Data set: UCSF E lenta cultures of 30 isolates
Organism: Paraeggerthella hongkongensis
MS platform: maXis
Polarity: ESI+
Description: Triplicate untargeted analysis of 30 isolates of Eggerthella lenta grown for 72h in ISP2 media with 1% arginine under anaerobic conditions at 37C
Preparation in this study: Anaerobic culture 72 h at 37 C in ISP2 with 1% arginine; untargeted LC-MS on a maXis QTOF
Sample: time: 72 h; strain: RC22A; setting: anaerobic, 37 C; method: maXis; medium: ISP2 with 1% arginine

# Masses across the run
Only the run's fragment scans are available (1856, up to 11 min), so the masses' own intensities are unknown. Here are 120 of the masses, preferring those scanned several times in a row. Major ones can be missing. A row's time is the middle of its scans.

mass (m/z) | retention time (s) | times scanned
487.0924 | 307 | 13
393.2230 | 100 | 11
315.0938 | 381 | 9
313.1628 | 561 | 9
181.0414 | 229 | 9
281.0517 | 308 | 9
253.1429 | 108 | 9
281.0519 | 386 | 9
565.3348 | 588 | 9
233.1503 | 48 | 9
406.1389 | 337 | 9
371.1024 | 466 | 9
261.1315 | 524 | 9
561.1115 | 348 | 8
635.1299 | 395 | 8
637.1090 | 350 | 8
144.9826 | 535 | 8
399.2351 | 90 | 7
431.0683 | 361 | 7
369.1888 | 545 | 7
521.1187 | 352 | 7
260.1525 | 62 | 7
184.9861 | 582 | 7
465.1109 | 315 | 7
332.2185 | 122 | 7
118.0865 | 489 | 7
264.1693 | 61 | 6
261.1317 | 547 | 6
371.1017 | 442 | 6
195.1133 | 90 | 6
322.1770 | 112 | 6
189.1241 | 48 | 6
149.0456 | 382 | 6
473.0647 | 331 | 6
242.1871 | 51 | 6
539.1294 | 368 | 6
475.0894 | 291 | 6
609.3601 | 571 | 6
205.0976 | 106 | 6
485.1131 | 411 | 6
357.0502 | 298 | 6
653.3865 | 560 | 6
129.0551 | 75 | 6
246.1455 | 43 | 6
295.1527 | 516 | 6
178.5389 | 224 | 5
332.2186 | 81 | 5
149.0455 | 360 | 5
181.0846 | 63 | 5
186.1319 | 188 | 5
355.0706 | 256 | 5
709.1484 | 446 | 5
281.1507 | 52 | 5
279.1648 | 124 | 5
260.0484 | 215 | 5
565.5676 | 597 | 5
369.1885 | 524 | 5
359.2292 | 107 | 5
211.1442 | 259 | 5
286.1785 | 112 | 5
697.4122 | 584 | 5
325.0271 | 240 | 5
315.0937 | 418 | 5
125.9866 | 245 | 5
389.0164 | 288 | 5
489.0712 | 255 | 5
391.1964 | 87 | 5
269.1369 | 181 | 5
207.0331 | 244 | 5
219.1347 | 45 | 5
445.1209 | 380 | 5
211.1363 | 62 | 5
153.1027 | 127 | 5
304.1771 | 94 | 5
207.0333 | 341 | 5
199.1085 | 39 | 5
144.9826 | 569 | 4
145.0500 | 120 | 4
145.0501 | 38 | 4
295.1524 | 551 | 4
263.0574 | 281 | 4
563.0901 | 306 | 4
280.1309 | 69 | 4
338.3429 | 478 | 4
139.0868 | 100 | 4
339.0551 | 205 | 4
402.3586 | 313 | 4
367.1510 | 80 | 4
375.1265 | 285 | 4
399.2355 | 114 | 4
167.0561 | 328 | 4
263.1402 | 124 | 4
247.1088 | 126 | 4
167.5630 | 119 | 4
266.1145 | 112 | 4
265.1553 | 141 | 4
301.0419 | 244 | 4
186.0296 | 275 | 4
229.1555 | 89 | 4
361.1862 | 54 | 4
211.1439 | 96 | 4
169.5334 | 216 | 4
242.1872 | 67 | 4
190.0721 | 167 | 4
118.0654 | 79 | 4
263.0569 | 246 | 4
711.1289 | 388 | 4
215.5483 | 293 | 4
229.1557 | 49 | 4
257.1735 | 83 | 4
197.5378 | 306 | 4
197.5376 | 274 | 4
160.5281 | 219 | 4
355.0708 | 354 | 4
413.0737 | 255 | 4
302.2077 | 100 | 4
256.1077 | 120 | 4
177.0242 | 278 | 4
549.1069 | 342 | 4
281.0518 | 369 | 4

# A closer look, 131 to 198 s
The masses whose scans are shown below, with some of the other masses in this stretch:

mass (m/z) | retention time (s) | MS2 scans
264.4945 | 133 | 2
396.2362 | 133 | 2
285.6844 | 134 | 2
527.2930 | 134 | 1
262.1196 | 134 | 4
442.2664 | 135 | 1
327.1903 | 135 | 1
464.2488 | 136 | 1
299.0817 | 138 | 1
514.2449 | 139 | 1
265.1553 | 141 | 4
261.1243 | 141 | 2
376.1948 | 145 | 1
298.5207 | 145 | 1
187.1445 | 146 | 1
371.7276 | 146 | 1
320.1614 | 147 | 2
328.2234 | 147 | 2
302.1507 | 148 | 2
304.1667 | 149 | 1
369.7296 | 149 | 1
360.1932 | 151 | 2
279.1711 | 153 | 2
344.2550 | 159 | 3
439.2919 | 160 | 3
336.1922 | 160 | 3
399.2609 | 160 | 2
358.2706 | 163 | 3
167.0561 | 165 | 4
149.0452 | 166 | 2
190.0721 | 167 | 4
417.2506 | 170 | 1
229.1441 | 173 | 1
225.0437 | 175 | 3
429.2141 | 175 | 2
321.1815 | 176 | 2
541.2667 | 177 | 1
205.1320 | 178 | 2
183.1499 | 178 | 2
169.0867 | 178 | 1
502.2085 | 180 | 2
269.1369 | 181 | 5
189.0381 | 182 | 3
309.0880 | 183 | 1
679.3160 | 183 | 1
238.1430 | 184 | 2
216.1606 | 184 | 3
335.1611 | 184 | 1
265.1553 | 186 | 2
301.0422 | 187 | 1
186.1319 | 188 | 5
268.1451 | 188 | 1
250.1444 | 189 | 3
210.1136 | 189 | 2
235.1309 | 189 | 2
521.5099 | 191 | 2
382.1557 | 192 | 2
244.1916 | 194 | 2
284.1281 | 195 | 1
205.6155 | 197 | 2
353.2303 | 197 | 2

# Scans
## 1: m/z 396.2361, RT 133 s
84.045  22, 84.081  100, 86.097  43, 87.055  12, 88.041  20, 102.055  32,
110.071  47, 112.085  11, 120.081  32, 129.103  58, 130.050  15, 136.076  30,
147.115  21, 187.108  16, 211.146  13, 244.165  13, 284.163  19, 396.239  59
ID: By mass alone: 130.050 C5H8NO3+, 120.081 C8H10N+, 110.071 C5H8N3+, 102.055 C4H8NO2+, 88.041 C3H6NO2+, 87.055 C3H7N2O+, 86.097 C5H12N+, 84.081 C5H10N+, 84.045 C4H6NO+. Often a marker: 120.081 (phenylalanine immonium), 110.071 (histidine immonium), 86.097 (leucine or isoleucine immonium); isomers are possible. No confident formula. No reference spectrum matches.

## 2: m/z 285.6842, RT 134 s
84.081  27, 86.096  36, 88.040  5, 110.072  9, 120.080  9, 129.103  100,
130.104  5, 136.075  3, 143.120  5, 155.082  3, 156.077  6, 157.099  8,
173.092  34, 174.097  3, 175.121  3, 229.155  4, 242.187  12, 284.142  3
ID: By mass alone: 84.081 C5H10N+. Often a marker: 84.081 (lysine or pipecolate immonium); isomers are possible. No confident formula. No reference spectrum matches.

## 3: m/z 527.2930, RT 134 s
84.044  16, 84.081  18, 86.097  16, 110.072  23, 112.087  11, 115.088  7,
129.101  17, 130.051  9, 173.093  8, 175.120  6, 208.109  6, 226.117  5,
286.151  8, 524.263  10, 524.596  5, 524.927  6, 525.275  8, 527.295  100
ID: By mass alone: 130.051 C5H8NO3+, 115.088 C5H11N2O+, 112.087 C5H10N3+, 86.097 C5H12N+, 84.081 C5H10N+. Often a marker: 86.097 (leucine or isoleucine immonium), 84.081 (lysine or pipecolate immonium); isomers are possible. No confident formula. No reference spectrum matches.

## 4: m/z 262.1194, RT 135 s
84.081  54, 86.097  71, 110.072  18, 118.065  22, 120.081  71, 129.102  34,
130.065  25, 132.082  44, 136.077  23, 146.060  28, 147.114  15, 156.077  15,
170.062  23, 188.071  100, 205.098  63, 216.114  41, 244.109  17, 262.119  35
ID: [M+H]+ of C13H15N3O3; a weak lead is Glycyl-tryptophan, NCC(=O)NC(Cc1c[nH]c2ccccc12)C(=O)O or something close to it.
Peak assignments: 84.081 = C5H10N+ (C8H6N2O3 lost); 86.097 = C5H12N+ (C8H4N2O3 lost); 110.072 = C5H8N3+ (C8H8O3 lost); 118.065 = C8H8N+ (C5H8N2O3 lost); 120.081 = C8H10N+ (C5H6N2O3 lost); 130.065 = C9H8N+ (C4H8N2O3 lost); 132.082 = C9H10N+ (C4H6N2O3 lost); 136.077 = C8H10NO+ (C5H6N2O2 lost); 146.060 = C9H8NO+ (C4H8N2O2 lost); 156.077 = C6H10N3O2+ (C7H6O lost); 170.062 = C11H8NO+ (C2H8N2O2 lost); 188.071 = C11H10NO2+ (C2H6N2O lost); 205.098 = C11H13N2O2+ (C2H3NO lost); 216.114 = C12H14N3O+ (CH2O2 lost); 244.109 = C13H14N3O2+ (H2O lost); 262.119 = C13H16N3O3+ (precursor)

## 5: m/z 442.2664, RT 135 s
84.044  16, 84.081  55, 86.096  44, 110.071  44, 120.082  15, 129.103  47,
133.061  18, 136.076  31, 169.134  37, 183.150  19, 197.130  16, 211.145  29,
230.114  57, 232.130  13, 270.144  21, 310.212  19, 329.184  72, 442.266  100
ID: Ion C20H36N5O6+, likely [M+H]+ of C20H35N5O6; structure open.
Peak assignments: 84.081 = C5H10N+; 86.096 = C5H12N+; 110.071 = C5H8N3+; 120.082 = C8H10N+; 129.103 = C6H13N2O+; 133.061 = C4H9N2O3+; 136.076 = C8H10NO+; 169.134 = C9H17N2O+; 183.150 = C10H19N2O+; 197.130 = C10H17N2O2+; 211.145 = C11H19N2O2+; 230.114 = C9H16N3O4+; 232.130 = C9H18N3O4+; 270.144 = C12H20N3O4+ (C8H16N2O2 lost); 310.212 = C16H28N3O3+ (C4H8N2O3 lost); 329.184 = C14H25N4O5+ (C6H11NO lost); 442.266 = C20H36N5O6+ (precursor)

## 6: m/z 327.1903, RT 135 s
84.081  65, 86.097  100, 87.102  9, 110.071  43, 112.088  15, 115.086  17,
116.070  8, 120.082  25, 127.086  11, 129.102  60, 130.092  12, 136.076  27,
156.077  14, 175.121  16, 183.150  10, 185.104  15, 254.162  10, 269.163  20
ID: By mass alone: 120.082 C8H10N+, 116.070 C5H10NO2+, 115.086 C5H11N2O+, 110.071 C5H8N3+, 86.097 C5H12N+, 84.081 C5H10N+. Often a marker: 120.082 (phenylalanine immonium), 110.071 (histidine immonium), 86.097 (leucine or isoleucine immonium); isomers are possible. No confident formula. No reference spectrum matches.

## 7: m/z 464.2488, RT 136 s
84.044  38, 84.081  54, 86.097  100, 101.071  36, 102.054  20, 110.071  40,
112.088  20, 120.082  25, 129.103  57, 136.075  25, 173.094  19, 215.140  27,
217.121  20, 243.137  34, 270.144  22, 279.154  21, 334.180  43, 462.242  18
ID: Comes out with scan 5, and together they fit one molecule, C20H35N5O6, as [M+H]+ there and [M+Na]+ here. So this ion is probably C20H35N5NaO6+.
Peak assignments: 84.044 = C4H6NO+; 84.081 = C5H10N+; 86.097 = C5H12N+; 101.071 = C4H9N2O+; 110.071 = C5H8N3+; 112.088 = C5H10N3+; 129.103 = C6H13N2O+; 136.075 = C6H8N4+•; 173.094 = C10H14NaO+; 215.140 = C10H19N2O3+; 217.121 = C12H18NaO2+; 243.137 = C14H20NaO2+; 270.144 = C10H21N3NaO4+ (C10H14N2O2 lost)

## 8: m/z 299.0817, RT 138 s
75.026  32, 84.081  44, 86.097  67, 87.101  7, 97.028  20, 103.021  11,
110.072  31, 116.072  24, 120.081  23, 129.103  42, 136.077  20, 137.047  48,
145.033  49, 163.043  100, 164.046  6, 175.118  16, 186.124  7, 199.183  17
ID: Likely 5'-Methylthioinosine, CSCC1OC(n2cnc3c(=O)[nH]cnc32)C(O)C1O (C11H14N4O4S, [M+H]+).
Peak assignments: 75.026 = C3H7S+; 84.081 = C5H10N+; 86.097 = C5H12N+; 97.028 = C5H5O2+; 103.021 = C4H7OS+ (C7H8N4O3 lost); 110.072 = C5H8N3+ (C6H7NO4S lost); 116.072 = C5H10NO2+ (C6H5N3O2S lost); 120.081 = C8H10N+ (C3H5N3O4S lost); 136.077 = C8H10NO+ (C3H5N3O3S lost); 137.047 = C5H5N4O+ from *n1cnc2c(=O)[nH]cnc21; 145.033 = C6H9O2S+ (C5H6N4O2 lost); 163.043 = C6H11O3S+ from *C1OC(CSC)C(O)C1O
Structure candidates for C11H14N4O4S [M+H]+, most likely first: 5'-Methylthioinosine, CSCC1OC(n2cnc3c(=O)[nH]cnc32)C(O)C1O, p=0.74; not listed, p=0.26

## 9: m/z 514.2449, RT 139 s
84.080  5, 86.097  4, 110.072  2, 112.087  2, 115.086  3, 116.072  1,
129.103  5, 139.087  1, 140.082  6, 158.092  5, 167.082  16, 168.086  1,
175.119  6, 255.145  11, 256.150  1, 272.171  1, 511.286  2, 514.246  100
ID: Ion C21H36N7O6S+, likely [M+H]+ of C21H35N7O6S; structure open.
Peak assignments: 84.080 = C5H10N+; 86.097 = C5H12N+; 110.072 = C5H8N3+; 112.087 = C5H10N3+; 116.072 = C5H10NO2+; 129.103 = C6H13N2O+; 139.087 = C7H11N2O+; 140.082 = C6H10N3O+; 158.092 = C6H12N3O2+; 167.082 = C8H11N2O2+; 255.145 = C11H19N4O3+; 272.171 = C11H22N5O3+; 514.246 = C21H36N7O6S+ (precursor)
Structure candidates for C21H35N7O6S [M+H]+, most likely first: CSCCC(NC(=O)C1CCC(=O)N1)C(=O)N1CCCC1C(=O)NC(CCCNC(=N)N)C(=O)O (in silico), p=0.10; not listed, p=0.90

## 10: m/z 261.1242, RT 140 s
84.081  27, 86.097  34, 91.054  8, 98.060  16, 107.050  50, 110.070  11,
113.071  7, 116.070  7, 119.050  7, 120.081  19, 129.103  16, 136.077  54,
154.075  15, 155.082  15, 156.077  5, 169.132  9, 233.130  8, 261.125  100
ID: [M+H]+ of C14H16N2O3; a weak lead is cyclo(tyrosyl-prolyl), O=C1NC(Cc2ccc(O)cc2)C(=O)N2CCCC12 or something close to it. Likely class: Carboxylic acids and derivatives.
Peak assignments: 84.081 = C5H10N+ (C9H7NO3 lost); 86.097 = C5H12N+ (C9H5NO3 lost); 91.054 = C7H7+ (C7H10N2O3 lost); 98.060 = C5H8NO+ (C9H9NO2 lost); 107.050 = C7H7O+ (C7H10N2O2 lost); 113.071 = C5H9N2O+ (C9H8O2 lost); 116.070 = C5H10NO2+ (C9H7NO lost); 119.050 = C8H7O+ (C6H10N2O2 lost); 120.081 = C8H10N+ (C6H7NO3 lost); 129.103 = C6H13N2O+ (C8H4O2 lost); 136.077 = C8H10NO+ (C6H7NO2 lost); 154.075 = C7H10N2O2+•; 155.082 = C7H11N2O2+ (C7H6O lost); 233.130 = C13H17N2O2+ (CO lost); 261.125 = C14H17N2O3+ (precursor)

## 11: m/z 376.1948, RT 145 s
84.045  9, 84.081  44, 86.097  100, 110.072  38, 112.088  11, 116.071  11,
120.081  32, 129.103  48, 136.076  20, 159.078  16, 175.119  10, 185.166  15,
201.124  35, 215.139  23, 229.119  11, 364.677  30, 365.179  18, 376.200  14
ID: By mass alone: 120.081 C8H10N+, 116.071 C5H10NO2+, 86.097 C5H12N+, 84.081 C5H10N+, 84.045 C4H6NO+. Often a marker: 120.081 (phenylalanine immonium), 86.097 (leucine or isoleucine immonium), 84.081 (lysine or pipecolate immonium); isomers are possible. No confident formula. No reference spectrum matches.

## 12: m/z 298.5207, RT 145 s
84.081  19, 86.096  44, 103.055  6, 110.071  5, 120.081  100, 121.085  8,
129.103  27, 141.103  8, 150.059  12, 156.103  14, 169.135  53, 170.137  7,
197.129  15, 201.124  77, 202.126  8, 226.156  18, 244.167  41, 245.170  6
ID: By mass alone: 86.096 C5H12N+, 84.081 C5H10N+. Often a marker: 86.096 (leucine or isoleucine immonium), 84.081 (lysine or pipecolate immonium); isomers are possible. No confident formula. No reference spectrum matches.

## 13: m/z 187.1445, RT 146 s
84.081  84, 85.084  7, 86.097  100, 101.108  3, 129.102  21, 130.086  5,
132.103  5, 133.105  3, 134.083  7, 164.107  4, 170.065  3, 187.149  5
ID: Ion C9H19N2O2+, likely [M+H]+ of C9H18N2O2; structure open.
Peak assignments: 84.081 = C5H10N+ (C4H9NO2 lost); 86.097 = C5H12N+ (C4H7NO2 lost); 129.102 = C6H13N2O+ (C3H6O lost); 130.086 = C6H12NO2+ (C3H7N lost); 132.103 = C6H14NO2+ (C3H5N lost)

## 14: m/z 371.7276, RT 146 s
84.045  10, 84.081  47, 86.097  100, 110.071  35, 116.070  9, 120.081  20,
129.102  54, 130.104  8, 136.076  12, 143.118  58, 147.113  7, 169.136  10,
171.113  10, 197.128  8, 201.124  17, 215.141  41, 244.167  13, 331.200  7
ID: By mass alone: 147.113 C6H15N2O2+, 120.081 C8H10N+, 110.071 C5H8N3+, 86.097 C5H12N+, 84.081 C5H10N+, 84.045 C4H6NO+. Often a marker: 120.081 (phenylalanine immonium), 110.071 (histidine immonium), 86.097 (leucine or isoleucine immonium); isomers are possible. No confident formula. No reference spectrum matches.

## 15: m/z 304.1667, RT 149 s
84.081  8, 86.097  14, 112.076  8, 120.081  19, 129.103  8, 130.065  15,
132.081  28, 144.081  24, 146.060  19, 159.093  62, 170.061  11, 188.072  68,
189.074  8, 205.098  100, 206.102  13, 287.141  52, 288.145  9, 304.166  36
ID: [M+H]+ of C16H21N3O3; a weak lead is tryptophylvaline, CC(C)C(NC(=O)C(N)Cc1c[nH]c2ccccc12)C(=O)O or something close to it. Likely class: Carboxylic acids and derivatives.
Peak assignments: 84.081 = C5H10N+; 86.097 = C5H12N+; 112.076 = C6H10NO+ (C10H12N2O2 lost); 120.081 = C8H10N+ (C8H12N2O3 lost); 129.103 = C6H13N2O+ (C10H9NO2 lost); 130.065 = C9H8N+ (C7H14N2O3 lost); 132.081 = C9H10N+ (C7H12N2O3 lost); 144.081 = C10H10N+ (C6H12N2O3 lost); 146.060 = C9H8NO+ (C7H14N2O2 lost); 159.093 = C10H11N2+ (C6H11NO3 lost); 170.061 = C11H8NO+ (C5H14N2O2 lost); 188.072 = C11H10NO2+ (C5H12N2O lost); 205.098 = C11H13N2O2+ (C5H9NO lost); 287.141 = C16H19N2O3+ (NH3 lost); 304.166 = C16H22N3O3+ (precursor)

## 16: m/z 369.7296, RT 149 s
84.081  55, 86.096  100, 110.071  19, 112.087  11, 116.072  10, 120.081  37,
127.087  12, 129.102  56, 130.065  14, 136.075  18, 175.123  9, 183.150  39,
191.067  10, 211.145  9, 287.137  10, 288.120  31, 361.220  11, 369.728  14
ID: By mass alone: 130.065 C9H8N+, 120.081 C8H10N+, 110.071 C5H8N3+, 86.096 C5H12N+, 84.081 C5H10N+. Often a marker: 120.081 (phenylalanine immonium), 110.071 (histidine immonium), 86.096 (leucine or isoleucine immonium); isomers are possible. No confident formula. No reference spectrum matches.

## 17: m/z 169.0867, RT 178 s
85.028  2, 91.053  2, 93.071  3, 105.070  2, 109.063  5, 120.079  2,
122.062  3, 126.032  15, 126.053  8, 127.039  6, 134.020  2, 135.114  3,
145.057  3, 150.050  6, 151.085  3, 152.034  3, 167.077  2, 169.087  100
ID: Mass differences fit CH2O2 + H2O to 105.070. By mass alone: 105.070 C8H9+, 93.071 C7H9+, 85.028 C4H5O2+. No confident formula. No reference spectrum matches.

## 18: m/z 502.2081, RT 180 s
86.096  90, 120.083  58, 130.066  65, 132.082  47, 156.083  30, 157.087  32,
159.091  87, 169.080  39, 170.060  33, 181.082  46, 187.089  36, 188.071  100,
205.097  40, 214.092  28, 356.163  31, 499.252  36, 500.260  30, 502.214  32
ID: Ion C27H28N5O5+, likely [M+H]+ of C27H27N5O5; structure open. This scan alone may not settle the call.
Peak assignments: 86.096 = C5H12N+; 130.066 = C9H8N+; 132.082 = C9H10N+; 157.087 = C8H13O3+; 159.091 = C10H11N2+; 170.060 = C11H8NO+; 181.082 = C5H13N2O5+; 188.071 = C11H10NO2+; 502.214 = C27H28N5O5+ (precursor)
Structure candidates for C27H27N5O5 [M+H]+, most likely first: O=C1CCC(C(=O)NC(Cc2c[nH]c3ccccc23)C(=O)NC(Cc2c[nH]c3ccccc23)C(=O)O)N1 (in silico), p=0.13; not listed, p=0.87

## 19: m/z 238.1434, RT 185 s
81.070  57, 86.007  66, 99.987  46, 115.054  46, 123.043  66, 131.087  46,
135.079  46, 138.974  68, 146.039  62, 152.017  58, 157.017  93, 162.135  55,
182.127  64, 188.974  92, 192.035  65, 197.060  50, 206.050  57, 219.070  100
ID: Tentative composition C11H21NNaO3+. Another ion of the same compound would help confirm this. Much of the strong signal is not assigned to this ion.

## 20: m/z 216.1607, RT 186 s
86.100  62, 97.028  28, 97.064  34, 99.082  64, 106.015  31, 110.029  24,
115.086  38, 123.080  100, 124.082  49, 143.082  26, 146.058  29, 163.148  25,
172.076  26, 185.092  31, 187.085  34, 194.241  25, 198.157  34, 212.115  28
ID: Tentative composition C11H22NO3+. Much of the strong signal is not assigned to this ion.

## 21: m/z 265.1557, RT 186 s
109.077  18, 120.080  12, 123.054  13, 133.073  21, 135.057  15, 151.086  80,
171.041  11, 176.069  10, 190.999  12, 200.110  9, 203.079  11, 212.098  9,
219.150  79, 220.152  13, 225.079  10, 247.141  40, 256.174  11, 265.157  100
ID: Tentative composition C14H21N2O3+.

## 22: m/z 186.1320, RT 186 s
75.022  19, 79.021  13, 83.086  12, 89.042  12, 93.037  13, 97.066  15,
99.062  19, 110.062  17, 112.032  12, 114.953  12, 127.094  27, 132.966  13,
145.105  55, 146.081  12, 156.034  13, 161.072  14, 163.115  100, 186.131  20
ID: By mass alone: 83.086 C6H11+. No confident formula. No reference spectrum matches.

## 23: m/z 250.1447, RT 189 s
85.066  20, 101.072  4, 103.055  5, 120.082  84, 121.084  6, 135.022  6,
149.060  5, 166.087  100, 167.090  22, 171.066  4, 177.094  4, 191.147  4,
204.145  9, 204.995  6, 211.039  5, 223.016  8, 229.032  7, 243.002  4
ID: The ion is C14H20NO3+. This scan alone may not settle the call.
Peak assignments: 85.066 = C5H9O+ (C9H11NO2 lost); 103.055 = C8H7+ (C6H13NO3 lost); 120.082 = C8H10N+ (C6H10O3 lost); 149.060 = C9H9O2+ (C5H11NO lost); 166.087 = C9H12NO2+ (C5H8O lost)

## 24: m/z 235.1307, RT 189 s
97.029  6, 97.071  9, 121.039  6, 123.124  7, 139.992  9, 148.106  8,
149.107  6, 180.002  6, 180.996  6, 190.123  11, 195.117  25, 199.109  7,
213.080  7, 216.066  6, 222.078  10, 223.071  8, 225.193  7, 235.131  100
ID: The ion is C12H20NaO3+. Another ion of the same compound would help confirm this.

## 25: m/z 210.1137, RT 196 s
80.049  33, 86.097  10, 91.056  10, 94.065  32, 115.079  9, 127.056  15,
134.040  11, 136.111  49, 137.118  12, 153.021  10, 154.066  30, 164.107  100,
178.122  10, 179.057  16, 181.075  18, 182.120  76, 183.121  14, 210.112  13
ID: Ion C11H16NO3+, likely [M+H]+ of C11H15NO3; structure open.

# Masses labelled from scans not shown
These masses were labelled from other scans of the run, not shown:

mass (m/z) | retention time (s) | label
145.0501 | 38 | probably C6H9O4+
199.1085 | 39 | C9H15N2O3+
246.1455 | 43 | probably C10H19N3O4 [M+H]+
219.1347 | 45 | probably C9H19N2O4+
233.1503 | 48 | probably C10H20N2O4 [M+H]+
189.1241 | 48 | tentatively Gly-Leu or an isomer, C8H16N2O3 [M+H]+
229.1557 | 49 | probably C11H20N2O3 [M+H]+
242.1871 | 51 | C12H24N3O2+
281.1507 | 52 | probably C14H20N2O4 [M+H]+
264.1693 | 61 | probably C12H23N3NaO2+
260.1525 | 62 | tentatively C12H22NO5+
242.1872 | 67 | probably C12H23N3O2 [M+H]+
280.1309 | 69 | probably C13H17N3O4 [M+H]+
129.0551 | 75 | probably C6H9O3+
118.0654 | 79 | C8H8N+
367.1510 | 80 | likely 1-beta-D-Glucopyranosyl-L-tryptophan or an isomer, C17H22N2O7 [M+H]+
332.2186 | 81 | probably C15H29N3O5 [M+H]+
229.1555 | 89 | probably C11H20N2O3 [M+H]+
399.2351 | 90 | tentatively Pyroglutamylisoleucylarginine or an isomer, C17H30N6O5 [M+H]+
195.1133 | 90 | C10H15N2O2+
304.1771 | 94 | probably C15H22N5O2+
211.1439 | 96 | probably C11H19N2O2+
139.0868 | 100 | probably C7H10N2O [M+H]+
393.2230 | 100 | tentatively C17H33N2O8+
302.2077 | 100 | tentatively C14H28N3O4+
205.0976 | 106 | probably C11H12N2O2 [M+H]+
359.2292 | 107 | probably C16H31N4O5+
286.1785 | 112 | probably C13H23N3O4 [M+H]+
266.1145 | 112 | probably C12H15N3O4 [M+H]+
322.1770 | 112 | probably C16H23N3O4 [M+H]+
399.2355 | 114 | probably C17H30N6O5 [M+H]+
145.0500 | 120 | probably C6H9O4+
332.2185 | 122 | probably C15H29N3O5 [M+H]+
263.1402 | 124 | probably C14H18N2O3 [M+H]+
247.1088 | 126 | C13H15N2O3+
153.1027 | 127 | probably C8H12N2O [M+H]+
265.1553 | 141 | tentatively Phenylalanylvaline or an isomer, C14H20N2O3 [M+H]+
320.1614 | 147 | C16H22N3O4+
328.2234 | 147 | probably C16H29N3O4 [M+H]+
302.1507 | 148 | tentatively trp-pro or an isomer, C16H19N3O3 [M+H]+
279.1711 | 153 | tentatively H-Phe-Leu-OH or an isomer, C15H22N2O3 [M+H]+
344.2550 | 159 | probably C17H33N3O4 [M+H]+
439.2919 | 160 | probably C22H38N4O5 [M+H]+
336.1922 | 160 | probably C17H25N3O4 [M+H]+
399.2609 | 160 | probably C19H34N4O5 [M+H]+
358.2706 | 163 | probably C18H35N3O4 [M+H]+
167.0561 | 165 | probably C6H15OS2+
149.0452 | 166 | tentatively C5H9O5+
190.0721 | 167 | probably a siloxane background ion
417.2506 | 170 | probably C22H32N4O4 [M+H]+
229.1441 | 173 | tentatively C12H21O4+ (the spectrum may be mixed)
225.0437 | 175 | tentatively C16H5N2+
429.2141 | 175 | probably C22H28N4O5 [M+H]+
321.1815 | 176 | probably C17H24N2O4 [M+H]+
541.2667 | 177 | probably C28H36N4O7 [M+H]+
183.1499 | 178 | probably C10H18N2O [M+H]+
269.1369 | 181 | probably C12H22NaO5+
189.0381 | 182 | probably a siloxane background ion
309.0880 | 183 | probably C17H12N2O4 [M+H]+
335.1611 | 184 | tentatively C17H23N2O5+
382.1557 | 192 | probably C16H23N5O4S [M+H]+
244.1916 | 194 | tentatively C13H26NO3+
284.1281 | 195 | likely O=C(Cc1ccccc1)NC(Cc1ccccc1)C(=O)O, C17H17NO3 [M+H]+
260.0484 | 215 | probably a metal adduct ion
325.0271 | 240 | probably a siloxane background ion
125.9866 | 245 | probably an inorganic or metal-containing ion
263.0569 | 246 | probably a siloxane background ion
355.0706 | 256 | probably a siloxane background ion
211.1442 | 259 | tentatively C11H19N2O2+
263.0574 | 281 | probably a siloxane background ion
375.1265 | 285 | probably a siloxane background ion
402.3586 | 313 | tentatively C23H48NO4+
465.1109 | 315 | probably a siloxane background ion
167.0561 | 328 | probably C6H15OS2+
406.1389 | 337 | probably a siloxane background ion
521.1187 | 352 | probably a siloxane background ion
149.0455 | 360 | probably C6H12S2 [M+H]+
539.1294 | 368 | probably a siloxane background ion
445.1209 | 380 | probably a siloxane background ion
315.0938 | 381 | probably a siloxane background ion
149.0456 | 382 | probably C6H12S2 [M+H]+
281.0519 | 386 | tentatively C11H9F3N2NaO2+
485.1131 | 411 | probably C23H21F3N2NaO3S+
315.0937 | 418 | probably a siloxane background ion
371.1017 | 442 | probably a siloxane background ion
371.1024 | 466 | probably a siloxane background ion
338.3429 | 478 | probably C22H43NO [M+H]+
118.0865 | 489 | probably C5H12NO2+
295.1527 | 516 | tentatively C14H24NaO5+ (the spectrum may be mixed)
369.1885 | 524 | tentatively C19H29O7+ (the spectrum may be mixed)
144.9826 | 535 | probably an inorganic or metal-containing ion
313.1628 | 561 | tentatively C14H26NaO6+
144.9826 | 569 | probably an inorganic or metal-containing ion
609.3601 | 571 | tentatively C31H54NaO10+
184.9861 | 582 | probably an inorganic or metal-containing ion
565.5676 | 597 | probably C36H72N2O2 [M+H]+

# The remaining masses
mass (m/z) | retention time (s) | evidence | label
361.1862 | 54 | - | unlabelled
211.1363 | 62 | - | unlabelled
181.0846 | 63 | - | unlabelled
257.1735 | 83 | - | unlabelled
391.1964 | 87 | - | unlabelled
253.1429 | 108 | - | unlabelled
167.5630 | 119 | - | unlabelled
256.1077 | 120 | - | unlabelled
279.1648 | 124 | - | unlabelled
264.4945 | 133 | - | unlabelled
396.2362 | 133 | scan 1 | unlabelled
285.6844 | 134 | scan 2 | unlabelled
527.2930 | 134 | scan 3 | unlabelled
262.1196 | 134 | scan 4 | tentatively Glycyl-tryptophan or an isomer, C13H15N3O3 [M+H]+
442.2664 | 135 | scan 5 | probably C20H35N5O6 [M+H]+
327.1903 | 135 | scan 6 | unlabelled
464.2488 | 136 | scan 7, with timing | probably [M+Na]+ of the molecule that gives 442.2664 (C20H35N5O6)
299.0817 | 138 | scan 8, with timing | likely 5'-Methylthioinosine, C11H14N4O4S [M+H]+, though it may just be [M+K]+ of the molecule that gives 261.1243 (tentatively cyclo(tyrosyl-prolyl) or an isomer)
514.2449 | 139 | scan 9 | probably C21H35N7O6S [M+H]+
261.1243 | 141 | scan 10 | tentatively cyclo(tyrosyl-prolyl) or an isomer, C14H16N2O3 [M+H]+
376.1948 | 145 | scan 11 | unlabelled
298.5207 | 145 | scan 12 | unlabelled
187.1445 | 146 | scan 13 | probably C9H18N2O2 [M+H]+
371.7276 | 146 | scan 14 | unlabelled
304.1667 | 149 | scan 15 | tentatively tryptophylvaline or an isomer, C16H21N3O3 [M+H]+
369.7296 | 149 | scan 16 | unlabelled
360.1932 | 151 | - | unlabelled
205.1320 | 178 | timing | probably [M+Na]+ of the molecule that gives 183.1499 (C10H18N2O)
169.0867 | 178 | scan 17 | unlabelled
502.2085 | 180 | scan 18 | probably C27H27N5O5 [M+H]+
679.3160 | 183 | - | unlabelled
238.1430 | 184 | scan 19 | tentatively C11H21NNaO3+ (the spectrum may be mixed)
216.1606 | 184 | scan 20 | tentatively C11H22NO3+ (the spectrum may be mixed)
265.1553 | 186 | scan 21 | tentatively C14H21N2O3+
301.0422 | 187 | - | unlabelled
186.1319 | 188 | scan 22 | unlabelled
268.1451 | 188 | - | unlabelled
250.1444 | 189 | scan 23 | probably C14H20NO3+
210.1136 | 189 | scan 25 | probably C11H15NO3 [M+H]+
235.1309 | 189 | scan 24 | probably C12H20NaO3+
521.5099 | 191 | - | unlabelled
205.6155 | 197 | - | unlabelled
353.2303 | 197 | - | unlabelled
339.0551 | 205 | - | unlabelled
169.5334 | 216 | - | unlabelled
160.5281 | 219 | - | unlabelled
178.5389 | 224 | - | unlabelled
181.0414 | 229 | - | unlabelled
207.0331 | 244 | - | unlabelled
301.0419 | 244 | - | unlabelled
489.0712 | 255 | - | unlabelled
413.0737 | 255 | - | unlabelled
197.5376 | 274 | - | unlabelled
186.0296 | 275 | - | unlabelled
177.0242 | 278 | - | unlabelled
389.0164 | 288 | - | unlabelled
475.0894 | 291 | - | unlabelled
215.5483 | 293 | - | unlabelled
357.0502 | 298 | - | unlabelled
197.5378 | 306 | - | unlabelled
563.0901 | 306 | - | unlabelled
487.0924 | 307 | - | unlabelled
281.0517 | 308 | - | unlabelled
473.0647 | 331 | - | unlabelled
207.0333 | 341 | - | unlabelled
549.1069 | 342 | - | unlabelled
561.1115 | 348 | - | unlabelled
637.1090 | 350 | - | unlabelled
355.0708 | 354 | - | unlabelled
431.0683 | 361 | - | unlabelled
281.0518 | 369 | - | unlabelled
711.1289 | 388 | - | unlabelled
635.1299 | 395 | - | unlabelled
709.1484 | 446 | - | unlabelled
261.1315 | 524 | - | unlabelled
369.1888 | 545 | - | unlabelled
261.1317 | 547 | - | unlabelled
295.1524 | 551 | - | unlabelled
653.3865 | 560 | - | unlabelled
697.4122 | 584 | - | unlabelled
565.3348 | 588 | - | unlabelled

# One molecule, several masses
- At 135 s, 2 masses probably come from one molecule, C20H35N5O6: 442.2664 [M+H]+ and 464.2488 [M+Na]+.
- At 178 s, 2 masses probably come from one molecule, C10H18N2O: 183.1499 [M+H]+ and 205.1320 [M+Na]+.